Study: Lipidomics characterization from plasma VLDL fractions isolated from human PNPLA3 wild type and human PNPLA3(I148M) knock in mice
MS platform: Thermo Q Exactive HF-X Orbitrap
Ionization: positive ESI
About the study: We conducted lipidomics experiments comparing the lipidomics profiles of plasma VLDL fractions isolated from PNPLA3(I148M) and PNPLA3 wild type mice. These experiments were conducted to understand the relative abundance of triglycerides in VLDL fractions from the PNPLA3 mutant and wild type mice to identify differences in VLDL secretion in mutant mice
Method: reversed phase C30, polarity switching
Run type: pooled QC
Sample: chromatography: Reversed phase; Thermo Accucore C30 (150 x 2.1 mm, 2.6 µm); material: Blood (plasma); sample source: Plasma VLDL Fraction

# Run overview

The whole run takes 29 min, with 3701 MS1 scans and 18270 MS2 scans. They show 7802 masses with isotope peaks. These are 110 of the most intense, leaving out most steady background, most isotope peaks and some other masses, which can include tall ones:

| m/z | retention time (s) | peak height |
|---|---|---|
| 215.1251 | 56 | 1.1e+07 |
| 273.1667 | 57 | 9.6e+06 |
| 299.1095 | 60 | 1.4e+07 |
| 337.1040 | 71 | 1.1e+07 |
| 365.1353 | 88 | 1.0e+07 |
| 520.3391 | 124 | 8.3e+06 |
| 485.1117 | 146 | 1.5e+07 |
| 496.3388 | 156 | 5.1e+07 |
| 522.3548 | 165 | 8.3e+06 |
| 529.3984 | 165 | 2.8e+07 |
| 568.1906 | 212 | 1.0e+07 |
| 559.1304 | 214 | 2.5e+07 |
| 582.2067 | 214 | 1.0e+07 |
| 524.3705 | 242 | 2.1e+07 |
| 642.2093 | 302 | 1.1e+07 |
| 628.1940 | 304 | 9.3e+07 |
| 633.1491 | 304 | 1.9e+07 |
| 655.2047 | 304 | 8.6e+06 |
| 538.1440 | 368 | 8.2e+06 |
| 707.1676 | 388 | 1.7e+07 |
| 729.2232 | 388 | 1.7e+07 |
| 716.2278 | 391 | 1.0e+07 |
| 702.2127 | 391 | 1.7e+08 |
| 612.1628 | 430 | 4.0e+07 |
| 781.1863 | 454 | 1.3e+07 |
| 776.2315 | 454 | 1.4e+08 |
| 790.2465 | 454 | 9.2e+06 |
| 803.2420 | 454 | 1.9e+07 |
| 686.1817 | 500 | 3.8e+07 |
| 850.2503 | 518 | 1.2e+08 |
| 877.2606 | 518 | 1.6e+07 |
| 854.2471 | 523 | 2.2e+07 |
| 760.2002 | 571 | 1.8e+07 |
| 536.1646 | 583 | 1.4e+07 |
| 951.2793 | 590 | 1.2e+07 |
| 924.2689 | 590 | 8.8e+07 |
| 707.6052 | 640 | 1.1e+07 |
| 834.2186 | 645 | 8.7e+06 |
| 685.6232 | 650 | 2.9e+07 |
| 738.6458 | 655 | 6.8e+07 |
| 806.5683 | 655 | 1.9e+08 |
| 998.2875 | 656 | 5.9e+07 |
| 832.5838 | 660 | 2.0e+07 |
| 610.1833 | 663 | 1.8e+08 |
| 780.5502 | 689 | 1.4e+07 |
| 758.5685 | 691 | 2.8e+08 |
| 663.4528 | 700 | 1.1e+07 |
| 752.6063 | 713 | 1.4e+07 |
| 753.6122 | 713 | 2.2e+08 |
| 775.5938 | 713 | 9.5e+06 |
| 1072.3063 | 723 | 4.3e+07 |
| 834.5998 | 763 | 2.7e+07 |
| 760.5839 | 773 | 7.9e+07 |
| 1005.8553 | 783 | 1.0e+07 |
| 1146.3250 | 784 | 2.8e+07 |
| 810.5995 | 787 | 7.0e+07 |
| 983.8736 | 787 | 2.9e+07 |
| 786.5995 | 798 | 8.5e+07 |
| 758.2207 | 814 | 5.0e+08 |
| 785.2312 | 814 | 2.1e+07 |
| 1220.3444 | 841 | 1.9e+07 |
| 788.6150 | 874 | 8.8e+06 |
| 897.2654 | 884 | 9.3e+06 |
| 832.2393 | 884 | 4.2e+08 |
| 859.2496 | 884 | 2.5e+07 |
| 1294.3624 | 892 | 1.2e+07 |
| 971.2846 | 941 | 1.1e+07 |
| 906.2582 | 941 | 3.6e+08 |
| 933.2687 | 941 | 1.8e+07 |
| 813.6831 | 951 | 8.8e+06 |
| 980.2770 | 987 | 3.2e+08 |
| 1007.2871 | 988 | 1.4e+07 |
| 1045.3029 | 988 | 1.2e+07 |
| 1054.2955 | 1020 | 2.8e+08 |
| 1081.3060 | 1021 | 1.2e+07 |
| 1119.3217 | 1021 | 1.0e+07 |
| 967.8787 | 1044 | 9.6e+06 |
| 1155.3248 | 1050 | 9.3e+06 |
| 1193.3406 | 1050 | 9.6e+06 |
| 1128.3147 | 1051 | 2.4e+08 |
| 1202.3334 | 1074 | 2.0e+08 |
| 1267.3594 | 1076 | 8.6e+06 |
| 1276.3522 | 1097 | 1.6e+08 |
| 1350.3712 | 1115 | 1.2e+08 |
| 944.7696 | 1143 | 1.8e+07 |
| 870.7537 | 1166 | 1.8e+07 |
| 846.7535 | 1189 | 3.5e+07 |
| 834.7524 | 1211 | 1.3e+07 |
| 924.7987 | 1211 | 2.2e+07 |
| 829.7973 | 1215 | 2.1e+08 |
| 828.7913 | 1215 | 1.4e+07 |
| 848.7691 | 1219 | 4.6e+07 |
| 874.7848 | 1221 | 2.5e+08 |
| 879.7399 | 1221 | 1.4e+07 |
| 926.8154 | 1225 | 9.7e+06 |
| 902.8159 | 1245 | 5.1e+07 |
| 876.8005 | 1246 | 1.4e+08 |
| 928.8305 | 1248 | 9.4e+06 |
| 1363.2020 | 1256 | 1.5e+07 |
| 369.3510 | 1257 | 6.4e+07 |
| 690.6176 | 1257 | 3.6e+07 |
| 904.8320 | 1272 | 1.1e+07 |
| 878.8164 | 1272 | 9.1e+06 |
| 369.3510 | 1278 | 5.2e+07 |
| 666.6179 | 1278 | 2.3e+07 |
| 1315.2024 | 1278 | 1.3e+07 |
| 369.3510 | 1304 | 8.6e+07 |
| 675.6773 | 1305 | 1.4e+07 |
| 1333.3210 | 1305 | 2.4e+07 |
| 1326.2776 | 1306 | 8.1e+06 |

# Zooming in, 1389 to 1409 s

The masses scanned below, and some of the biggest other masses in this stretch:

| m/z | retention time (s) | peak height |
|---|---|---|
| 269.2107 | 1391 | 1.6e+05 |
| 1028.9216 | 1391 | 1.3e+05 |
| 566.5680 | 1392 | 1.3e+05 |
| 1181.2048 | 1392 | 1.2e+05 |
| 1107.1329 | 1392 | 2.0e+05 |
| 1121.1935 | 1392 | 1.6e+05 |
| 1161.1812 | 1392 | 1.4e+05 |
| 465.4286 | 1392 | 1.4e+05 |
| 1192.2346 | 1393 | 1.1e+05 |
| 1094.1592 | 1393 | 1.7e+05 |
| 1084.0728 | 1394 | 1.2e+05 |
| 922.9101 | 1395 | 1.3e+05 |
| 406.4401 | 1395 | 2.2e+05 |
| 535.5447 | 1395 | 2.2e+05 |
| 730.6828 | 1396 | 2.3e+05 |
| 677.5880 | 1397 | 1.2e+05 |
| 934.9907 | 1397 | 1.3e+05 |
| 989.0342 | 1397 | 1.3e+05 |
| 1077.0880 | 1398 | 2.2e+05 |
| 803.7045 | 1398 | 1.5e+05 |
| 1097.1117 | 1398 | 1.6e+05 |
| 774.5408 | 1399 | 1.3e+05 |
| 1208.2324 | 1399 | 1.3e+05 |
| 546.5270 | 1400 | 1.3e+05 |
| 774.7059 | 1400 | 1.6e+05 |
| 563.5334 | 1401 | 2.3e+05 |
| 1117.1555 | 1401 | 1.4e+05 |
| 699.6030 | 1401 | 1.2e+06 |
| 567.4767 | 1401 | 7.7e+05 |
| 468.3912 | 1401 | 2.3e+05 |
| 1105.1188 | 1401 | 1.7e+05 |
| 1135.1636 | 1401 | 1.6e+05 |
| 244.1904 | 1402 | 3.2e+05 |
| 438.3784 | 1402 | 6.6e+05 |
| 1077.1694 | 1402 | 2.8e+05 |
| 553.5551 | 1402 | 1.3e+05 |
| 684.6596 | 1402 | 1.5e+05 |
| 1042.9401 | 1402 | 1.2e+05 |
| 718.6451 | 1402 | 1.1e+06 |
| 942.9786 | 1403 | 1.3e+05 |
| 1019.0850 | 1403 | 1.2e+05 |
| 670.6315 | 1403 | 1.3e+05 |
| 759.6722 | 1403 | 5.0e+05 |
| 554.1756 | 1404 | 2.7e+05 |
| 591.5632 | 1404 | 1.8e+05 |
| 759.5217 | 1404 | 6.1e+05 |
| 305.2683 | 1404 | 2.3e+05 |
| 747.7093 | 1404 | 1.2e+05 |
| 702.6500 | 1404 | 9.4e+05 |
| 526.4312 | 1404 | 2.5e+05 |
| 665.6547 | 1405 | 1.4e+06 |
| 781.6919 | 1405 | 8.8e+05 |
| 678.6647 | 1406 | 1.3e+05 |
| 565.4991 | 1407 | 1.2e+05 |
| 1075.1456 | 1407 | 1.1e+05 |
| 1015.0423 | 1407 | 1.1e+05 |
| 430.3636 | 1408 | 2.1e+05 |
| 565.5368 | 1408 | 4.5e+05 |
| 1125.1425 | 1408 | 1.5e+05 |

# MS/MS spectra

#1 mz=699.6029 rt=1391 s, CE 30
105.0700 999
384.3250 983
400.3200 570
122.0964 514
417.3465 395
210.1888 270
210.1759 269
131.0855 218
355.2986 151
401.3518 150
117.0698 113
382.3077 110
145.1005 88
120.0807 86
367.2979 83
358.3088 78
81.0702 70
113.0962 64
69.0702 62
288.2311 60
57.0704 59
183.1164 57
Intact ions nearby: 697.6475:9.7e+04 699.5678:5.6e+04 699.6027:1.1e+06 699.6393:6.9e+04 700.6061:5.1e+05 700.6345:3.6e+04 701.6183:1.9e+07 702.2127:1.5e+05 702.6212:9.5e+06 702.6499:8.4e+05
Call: Fragment formulas: 401.3518 C26H45N2O+, 145.1005 C11H13+, 131.0855 C10H11+, 122.0964 C8H12N+, 117.0698 C9H9+, 105.0700 C8H9+. Tentative composition C44H79N2O4+. Estimated probability 0.64.
Possible structures for C44H78N2O4 [M+H]+ (probability): CCCCCCC(O)CC=CCCCCCCCC(=O)NCc1cccc(CNC(=O)CCCCCCCCCCC(O)CCCCCC)c1 (in silico): 15% | other: 85%

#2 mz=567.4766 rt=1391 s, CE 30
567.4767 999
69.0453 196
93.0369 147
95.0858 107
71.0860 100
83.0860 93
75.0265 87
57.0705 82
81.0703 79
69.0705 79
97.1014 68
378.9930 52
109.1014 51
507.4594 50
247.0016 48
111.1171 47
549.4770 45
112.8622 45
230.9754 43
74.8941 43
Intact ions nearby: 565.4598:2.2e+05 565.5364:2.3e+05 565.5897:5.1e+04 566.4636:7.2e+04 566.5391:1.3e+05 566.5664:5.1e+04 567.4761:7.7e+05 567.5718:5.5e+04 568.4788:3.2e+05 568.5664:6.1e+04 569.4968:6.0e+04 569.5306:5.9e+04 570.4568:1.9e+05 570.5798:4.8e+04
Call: Fragments with one fitting formula: 95.0858 C7H11+, 83.0860 C6H11+, 81.0703 C6H9+, 71.0860 C5H11+, 69.0453 C3H5N2+.

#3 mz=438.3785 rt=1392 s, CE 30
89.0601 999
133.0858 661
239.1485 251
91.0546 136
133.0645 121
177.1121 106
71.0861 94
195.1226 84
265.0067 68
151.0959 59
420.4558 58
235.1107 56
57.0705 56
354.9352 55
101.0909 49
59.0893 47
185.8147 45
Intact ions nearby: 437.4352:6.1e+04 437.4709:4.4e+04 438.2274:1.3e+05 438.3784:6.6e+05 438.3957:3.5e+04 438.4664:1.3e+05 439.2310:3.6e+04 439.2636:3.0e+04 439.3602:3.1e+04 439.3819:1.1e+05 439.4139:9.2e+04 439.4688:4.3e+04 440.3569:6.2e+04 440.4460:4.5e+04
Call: C23H52NO6+; most likely C23H48O6 as [M+NH4]+. No structure assigned. Estimated probability 0.87. Class: Organooxygen compounds.
Possible structures for C23H48O6 [M+NH4]+ (probability): 2-[2-[2-[2-(2-tridecoxyethoxy)ethoxy]ethoxy]ethoxy]ethanol, CCCCCCCCCCCCCOCCOCCOCCOCCOCCO: 13% | CCCCCCCCCCCC(C)OCCOCCOCCOCCOCCO (in silico): 8% | CCCCCCCC(CCCCC)OCCOCCOCCOCCOCCO: 3% | other: 76%

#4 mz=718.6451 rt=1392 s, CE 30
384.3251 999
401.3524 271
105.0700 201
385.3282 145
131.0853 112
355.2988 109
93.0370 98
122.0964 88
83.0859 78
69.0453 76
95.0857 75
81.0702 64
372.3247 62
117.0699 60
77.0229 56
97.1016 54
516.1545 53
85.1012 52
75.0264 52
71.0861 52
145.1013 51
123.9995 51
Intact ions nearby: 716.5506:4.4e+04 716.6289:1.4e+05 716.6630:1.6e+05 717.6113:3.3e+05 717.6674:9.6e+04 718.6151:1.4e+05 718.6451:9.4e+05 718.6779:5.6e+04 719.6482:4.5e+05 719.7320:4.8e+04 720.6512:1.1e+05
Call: Fragments with one fitting formula: 131.0853 C10H11+, 122.0964 C8H12N+, 105.0700 C8H9+, 83.0859 C6H11+, 69.0453 C3H5N2+.

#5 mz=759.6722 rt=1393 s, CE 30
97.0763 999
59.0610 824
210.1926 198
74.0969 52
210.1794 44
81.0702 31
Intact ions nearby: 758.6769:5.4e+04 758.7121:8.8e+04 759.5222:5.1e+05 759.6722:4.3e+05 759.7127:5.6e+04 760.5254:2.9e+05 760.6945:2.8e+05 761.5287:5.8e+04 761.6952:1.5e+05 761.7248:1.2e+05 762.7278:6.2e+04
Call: Fragments with one fitting formula: 97.0763 C5H9N2+, 74.0969 C4H12N+. The spectrum may be mixed.

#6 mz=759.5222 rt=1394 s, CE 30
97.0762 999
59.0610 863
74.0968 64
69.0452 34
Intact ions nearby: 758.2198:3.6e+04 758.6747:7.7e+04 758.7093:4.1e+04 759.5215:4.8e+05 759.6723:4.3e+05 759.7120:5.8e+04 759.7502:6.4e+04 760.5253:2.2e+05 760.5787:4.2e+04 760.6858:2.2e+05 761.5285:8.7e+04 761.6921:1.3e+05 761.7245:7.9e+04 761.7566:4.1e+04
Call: Fragments with one fitting formula: 97.0762 C5H9N2+, 74.0968 C4H12N+. The spectrum may be mixed.

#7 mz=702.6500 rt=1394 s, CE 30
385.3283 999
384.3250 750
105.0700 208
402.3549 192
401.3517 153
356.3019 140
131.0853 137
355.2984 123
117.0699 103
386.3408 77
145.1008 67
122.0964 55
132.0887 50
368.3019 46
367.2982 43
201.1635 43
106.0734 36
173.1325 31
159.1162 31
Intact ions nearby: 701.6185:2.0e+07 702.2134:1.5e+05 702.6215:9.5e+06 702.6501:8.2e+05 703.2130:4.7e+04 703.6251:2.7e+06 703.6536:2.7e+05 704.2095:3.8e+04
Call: Fragments with one fitting formula: 145.1008 C11H13+, 131.0853 C10H11+, 122.0964 C8H12N+, 117.0699 C9H9+, 105.0700 C8H9+. The spectrum may be mixed.

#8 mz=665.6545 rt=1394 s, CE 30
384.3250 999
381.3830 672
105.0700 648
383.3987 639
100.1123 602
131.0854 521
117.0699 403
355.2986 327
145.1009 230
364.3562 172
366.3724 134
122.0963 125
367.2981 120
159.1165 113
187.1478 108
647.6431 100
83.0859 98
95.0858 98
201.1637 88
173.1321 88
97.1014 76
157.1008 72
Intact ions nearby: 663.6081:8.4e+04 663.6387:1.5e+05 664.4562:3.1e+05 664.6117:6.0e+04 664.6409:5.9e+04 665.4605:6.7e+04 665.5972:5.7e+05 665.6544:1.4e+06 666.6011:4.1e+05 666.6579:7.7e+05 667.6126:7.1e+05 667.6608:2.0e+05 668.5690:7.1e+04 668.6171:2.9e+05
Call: Fragments: 105.0700 C8H9+, 100.1123 C6H14N+. C42H85N2O3+; most likely C42H84N2O3 as [M+H]+. No structure assigned.

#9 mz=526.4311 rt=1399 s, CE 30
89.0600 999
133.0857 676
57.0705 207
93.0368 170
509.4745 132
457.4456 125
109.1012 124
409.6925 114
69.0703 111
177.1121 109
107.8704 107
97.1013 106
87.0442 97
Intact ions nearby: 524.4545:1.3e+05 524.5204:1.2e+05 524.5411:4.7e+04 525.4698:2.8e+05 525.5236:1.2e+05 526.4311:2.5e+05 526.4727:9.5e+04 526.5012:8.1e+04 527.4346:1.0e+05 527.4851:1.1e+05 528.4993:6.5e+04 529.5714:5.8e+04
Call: Assigned ions: 109.1012 C8H13+, 97.1013 C7H13+, 69.0703 C5H9+, 57.0705 C4H9+. Tentative composition C27H60NO8+. Estimated probability 0.62.
Possible structures for C27H56O8 [M+NH4]+ (probability): CCCCCCCCCCCCCOCCOCCOCCOCCOCCOCCOCCO: 11% | CC(C)CCCCCCCCCCOCCOCCOCCOCCOCCOCCOCCO: 3% | CCCCCCCCCCCC(C)OCCOCCOCCOCCOCCOCCOCCO (in silico): 3% | other: 83%

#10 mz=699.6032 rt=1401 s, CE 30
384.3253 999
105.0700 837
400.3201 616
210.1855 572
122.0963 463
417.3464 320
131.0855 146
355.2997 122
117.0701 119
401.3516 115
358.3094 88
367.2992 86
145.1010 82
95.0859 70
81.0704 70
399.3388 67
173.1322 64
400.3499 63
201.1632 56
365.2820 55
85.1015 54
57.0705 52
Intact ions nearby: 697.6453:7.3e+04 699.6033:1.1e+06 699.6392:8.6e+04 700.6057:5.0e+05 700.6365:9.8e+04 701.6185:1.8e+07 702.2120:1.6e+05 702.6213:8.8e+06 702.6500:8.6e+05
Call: Fragments with one fitting formula: 145.1010 C11H13+, 131.0855 C10H11+, 122.0963 C8H12N+, 117.0701 C9H9+, 105.0700 C8H9+.

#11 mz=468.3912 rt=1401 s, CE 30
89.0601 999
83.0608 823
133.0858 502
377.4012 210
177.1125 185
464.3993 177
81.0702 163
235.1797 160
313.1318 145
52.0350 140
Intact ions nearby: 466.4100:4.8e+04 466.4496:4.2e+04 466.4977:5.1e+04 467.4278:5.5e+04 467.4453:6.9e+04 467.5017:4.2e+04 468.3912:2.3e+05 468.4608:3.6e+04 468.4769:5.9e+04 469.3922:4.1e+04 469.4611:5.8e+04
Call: Fragments with one fitting formula: 133.0858 C6H13O3+, 89.0601 C4H9O2+, 83.0608 C4H7N2+, 81.0702 C6H9+.

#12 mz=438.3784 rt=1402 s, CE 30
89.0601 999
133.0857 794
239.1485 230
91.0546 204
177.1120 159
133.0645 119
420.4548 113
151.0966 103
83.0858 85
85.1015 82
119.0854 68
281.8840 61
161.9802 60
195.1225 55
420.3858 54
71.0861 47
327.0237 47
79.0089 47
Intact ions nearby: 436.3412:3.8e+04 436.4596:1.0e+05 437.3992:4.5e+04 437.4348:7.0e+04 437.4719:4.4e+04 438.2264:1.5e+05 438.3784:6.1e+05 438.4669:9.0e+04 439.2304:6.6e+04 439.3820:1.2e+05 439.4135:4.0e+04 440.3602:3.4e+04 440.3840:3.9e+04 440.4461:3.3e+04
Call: [M+NH4]+ of C23H48O6; a weak lead is 2-[2-[2-[2-(2-tridecoxyethoxy)ethoxy]ethoxy]ethoxy]ethanol, CCCCCCCCCCCCCOCCOCCOCCOCCOCCO or something close to it. Estimated probability 0.52. Class: Organooxygen compounds.
Possible structures for C23H48O6 [M+NH4]+ (probability): 2-[2-[2-[2-(2-tridecoxyethoxy)ethoxy]ethoxy]ethoxy]ethanol, CCCCCCCCCCCCCOCCOCCOCCOCCOCCO: 25% | other: 75%

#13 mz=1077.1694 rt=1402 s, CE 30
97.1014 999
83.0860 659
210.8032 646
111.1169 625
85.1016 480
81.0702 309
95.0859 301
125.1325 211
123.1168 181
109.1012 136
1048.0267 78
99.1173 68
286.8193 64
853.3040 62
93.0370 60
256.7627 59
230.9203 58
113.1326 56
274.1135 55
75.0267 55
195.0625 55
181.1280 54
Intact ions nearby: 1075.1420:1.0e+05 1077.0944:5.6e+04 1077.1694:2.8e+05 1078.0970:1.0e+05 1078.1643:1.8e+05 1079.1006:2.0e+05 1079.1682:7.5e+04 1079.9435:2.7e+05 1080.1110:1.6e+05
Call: Fragments with one fitting formula: 111.1169 C8H15+, 97.1014 C7H13+, 85.1016 C6H13+, 83.0860 C6H11+, 81.0702 C6H9+.

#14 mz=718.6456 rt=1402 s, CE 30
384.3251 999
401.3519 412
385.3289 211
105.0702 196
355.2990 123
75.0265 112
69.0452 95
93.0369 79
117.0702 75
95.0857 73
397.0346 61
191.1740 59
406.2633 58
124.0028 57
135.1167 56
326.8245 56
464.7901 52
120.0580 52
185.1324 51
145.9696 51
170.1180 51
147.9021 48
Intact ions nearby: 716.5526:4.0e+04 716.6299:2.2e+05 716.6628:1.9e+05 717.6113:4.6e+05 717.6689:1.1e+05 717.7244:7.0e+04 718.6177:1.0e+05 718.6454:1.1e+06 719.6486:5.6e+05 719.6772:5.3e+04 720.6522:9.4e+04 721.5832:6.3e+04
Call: Fragments with one fitting formula: 135.1167 C10H15+, 117.0702 C9H9+, 105.0702 C8H9+, 95.0857 C7H11+, 69.0452 C3H5N2+.

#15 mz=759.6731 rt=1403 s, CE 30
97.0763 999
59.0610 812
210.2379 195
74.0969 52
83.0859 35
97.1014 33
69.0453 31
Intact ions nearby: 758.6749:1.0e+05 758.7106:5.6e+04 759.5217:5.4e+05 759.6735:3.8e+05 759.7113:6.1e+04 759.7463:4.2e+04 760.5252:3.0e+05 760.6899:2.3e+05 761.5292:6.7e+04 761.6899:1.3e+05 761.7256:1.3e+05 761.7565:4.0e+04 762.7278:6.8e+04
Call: Fragments with one fitting formula: 97.0763 C5H9N2+, 74.0969 C4H12N+. The spectrum may be mixed.

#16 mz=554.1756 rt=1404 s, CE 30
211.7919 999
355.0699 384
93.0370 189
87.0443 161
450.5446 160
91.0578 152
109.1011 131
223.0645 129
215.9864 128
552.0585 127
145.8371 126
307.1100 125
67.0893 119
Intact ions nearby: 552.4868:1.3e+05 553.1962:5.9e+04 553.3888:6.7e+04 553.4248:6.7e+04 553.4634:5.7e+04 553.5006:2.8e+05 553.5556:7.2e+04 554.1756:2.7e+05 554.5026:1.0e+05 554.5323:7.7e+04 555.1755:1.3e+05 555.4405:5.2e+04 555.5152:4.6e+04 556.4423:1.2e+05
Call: Fragments with one fitting formula: 109.1011 C8H13+, 87.0443 C4H7O2+.

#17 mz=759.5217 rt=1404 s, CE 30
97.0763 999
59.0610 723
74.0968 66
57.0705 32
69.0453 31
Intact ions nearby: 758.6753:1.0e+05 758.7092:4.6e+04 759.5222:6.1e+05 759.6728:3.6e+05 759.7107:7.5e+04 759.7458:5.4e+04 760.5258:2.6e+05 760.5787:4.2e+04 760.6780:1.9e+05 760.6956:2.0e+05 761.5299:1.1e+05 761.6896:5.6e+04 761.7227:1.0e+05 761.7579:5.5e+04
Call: Fragments with one fitting formula: 97.0763 C5H9N2+, 74.0968 C4H12N+.

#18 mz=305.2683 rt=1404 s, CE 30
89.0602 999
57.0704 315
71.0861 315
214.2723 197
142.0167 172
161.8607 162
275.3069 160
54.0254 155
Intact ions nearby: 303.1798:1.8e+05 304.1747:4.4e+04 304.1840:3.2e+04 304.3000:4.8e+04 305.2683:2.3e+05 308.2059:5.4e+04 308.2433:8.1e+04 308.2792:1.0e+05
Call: [M+H]+ of C17H36O4; a weak lead is 2-[2-(2-undecoxyethoxy)ethoxy]ethanol, CCCCCCCCCCCOCCOCCOCCO or something close to it. Estimated probability 0.51.
Possible structures for C17H36O4 [M+H]+ (probability): 2-[2-(2-undecoxyethoxy)ethoxy]ethanol, CCCCCCCCCCCOCCOCCOCCO: 33% | other: 67%

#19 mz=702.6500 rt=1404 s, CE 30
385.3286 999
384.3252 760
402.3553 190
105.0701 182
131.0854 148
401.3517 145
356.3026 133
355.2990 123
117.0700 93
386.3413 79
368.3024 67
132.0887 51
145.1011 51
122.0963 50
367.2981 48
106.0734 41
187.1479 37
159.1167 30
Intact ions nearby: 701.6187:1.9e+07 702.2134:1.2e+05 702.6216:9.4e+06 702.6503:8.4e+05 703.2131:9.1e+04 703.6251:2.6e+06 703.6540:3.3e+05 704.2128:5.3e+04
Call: Fragments with one fitting formula: 145.1011 C11H13+, 131.0854 C10H11+, 117.0700 C9H9+, 105.0701 C8H9+. The spectrum may be mixed.

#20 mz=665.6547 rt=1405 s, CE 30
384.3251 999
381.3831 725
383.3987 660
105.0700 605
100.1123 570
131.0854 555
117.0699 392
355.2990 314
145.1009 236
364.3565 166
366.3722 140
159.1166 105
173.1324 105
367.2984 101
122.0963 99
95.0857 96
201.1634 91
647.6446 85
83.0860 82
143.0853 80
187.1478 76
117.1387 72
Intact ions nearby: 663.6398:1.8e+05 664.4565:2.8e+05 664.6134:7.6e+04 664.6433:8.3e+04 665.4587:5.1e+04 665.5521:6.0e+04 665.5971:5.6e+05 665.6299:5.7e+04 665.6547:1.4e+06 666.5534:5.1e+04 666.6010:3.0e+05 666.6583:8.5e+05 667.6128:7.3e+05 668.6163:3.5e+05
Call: C42H85N2O3+; most likely C42H84N2O3 as [M+H]+. No structure assigned. Estimated probability 0.78.
Possible structures for C42H84N2O3 [M+H]+ (probability): CCCCCCCCCCCCCCCCCC(=O)NCCCCCCNC(=O)CCCCCCCCCCC(O)CCCCCC (in silico): 11% | other: 89%

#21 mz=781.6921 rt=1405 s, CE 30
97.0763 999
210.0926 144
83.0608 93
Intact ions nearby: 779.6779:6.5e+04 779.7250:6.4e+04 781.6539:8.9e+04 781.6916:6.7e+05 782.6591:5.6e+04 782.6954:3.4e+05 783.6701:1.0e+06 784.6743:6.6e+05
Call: Fragments with one fitting formula: 97.0763 C5H9N2+, 83.0608 C4H7N2+.

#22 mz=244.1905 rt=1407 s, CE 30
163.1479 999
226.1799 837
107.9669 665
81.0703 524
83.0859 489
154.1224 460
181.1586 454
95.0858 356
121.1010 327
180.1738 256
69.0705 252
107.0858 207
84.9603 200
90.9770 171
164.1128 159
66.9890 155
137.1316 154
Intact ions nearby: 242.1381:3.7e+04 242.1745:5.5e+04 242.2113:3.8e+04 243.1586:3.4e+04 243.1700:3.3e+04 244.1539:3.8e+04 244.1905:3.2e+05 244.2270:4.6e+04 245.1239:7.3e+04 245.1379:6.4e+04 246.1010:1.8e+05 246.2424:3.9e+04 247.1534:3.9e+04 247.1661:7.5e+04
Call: Assigned ions: 226.1799 C13H24NO2+, 163.1479 C12H19+. C13H26NO3+; most likely C13H25NO3 as [M+H]+. No structure assigned. Estimated probability 0.90.
Possible structures for C13H25NO3 [M+H]+ (probability): 13-amino-13-oxotridecanoic acid, NC(=O)CCCCCCCCCCCC(=O)O (in silico): 12% | other: 88%

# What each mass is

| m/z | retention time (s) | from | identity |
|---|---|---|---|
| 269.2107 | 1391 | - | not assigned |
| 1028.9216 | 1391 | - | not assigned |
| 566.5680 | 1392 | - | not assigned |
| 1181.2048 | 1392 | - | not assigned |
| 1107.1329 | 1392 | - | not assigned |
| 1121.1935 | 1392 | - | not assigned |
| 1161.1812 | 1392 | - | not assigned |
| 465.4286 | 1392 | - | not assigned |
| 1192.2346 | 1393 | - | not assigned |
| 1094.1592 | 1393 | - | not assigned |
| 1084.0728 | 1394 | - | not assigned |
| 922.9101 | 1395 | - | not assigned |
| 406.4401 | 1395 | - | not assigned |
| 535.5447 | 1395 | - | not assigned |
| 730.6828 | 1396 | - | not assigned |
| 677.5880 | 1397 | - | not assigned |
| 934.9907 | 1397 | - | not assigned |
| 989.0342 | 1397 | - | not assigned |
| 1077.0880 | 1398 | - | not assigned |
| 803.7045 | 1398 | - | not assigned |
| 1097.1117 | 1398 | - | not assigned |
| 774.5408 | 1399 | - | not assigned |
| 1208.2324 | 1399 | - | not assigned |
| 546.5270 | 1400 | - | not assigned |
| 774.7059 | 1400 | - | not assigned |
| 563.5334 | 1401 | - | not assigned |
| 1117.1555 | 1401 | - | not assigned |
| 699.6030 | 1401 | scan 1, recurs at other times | tentatively C44H79N2O4+ (perhaps background, or a peak's tail) |
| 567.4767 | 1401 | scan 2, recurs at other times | not assigned (perhaps background, or a peak's tail) |
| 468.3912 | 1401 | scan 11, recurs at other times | not assigned (perhaps background, or a peak's tail) |
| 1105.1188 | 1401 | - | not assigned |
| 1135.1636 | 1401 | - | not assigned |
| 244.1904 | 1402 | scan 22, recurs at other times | probably C13H25NO3 [M+H]+ (perhaps background, or a peak's tail) |
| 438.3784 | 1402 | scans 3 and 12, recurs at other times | tentatively 2-[2-[2-[2-(2-tridecoxyethoxy)ethoxy]ethoxy]ethoxy]ethanol or an isomer, C23H48O6 [M+NH4]+, usually a lab contaminant (perhaps background, or a peak's tail) |
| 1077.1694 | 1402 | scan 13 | not assigned |
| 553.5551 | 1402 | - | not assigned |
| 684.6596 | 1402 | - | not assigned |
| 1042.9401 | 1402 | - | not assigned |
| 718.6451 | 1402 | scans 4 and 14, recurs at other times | not assigned (perhaps background, or a peak's tail) |
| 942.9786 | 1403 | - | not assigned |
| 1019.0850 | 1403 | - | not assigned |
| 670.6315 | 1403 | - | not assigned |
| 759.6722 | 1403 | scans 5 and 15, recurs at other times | not assigned (perhaps background, or a peak's tail) |
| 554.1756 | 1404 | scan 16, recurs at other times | not assigned (perhaps background, or a peak's tail) |
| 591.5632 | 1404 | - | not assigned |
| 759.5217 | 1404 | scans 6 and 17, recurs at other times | not assigned (perhaps background, or a peak's tail) |
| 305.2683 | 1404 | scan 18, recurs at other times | tentatively 2-[2-(2-undecoxyethoxy)ethoxy]ethanol or an isomer, C17H36O4 [M+H]+, usually a lab contaminant (perhaps background, or a peak's tail) |
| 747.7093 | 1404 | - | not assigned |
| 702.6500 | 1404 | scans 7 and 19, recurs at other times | not assigned (perhaps background, or a peak's tail) |
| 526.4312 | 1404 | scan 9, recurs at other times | tentatively C27H60NO8+ (perhaps background, or a peak's tail) |
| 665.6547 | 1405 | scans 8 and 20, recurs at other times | probably C42H84N2O3 [M+H]+ (perhaps background, or a peak's tail) |
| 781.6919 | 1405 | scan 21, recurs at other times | not assigned (perhaps background, or a peak's tail) |
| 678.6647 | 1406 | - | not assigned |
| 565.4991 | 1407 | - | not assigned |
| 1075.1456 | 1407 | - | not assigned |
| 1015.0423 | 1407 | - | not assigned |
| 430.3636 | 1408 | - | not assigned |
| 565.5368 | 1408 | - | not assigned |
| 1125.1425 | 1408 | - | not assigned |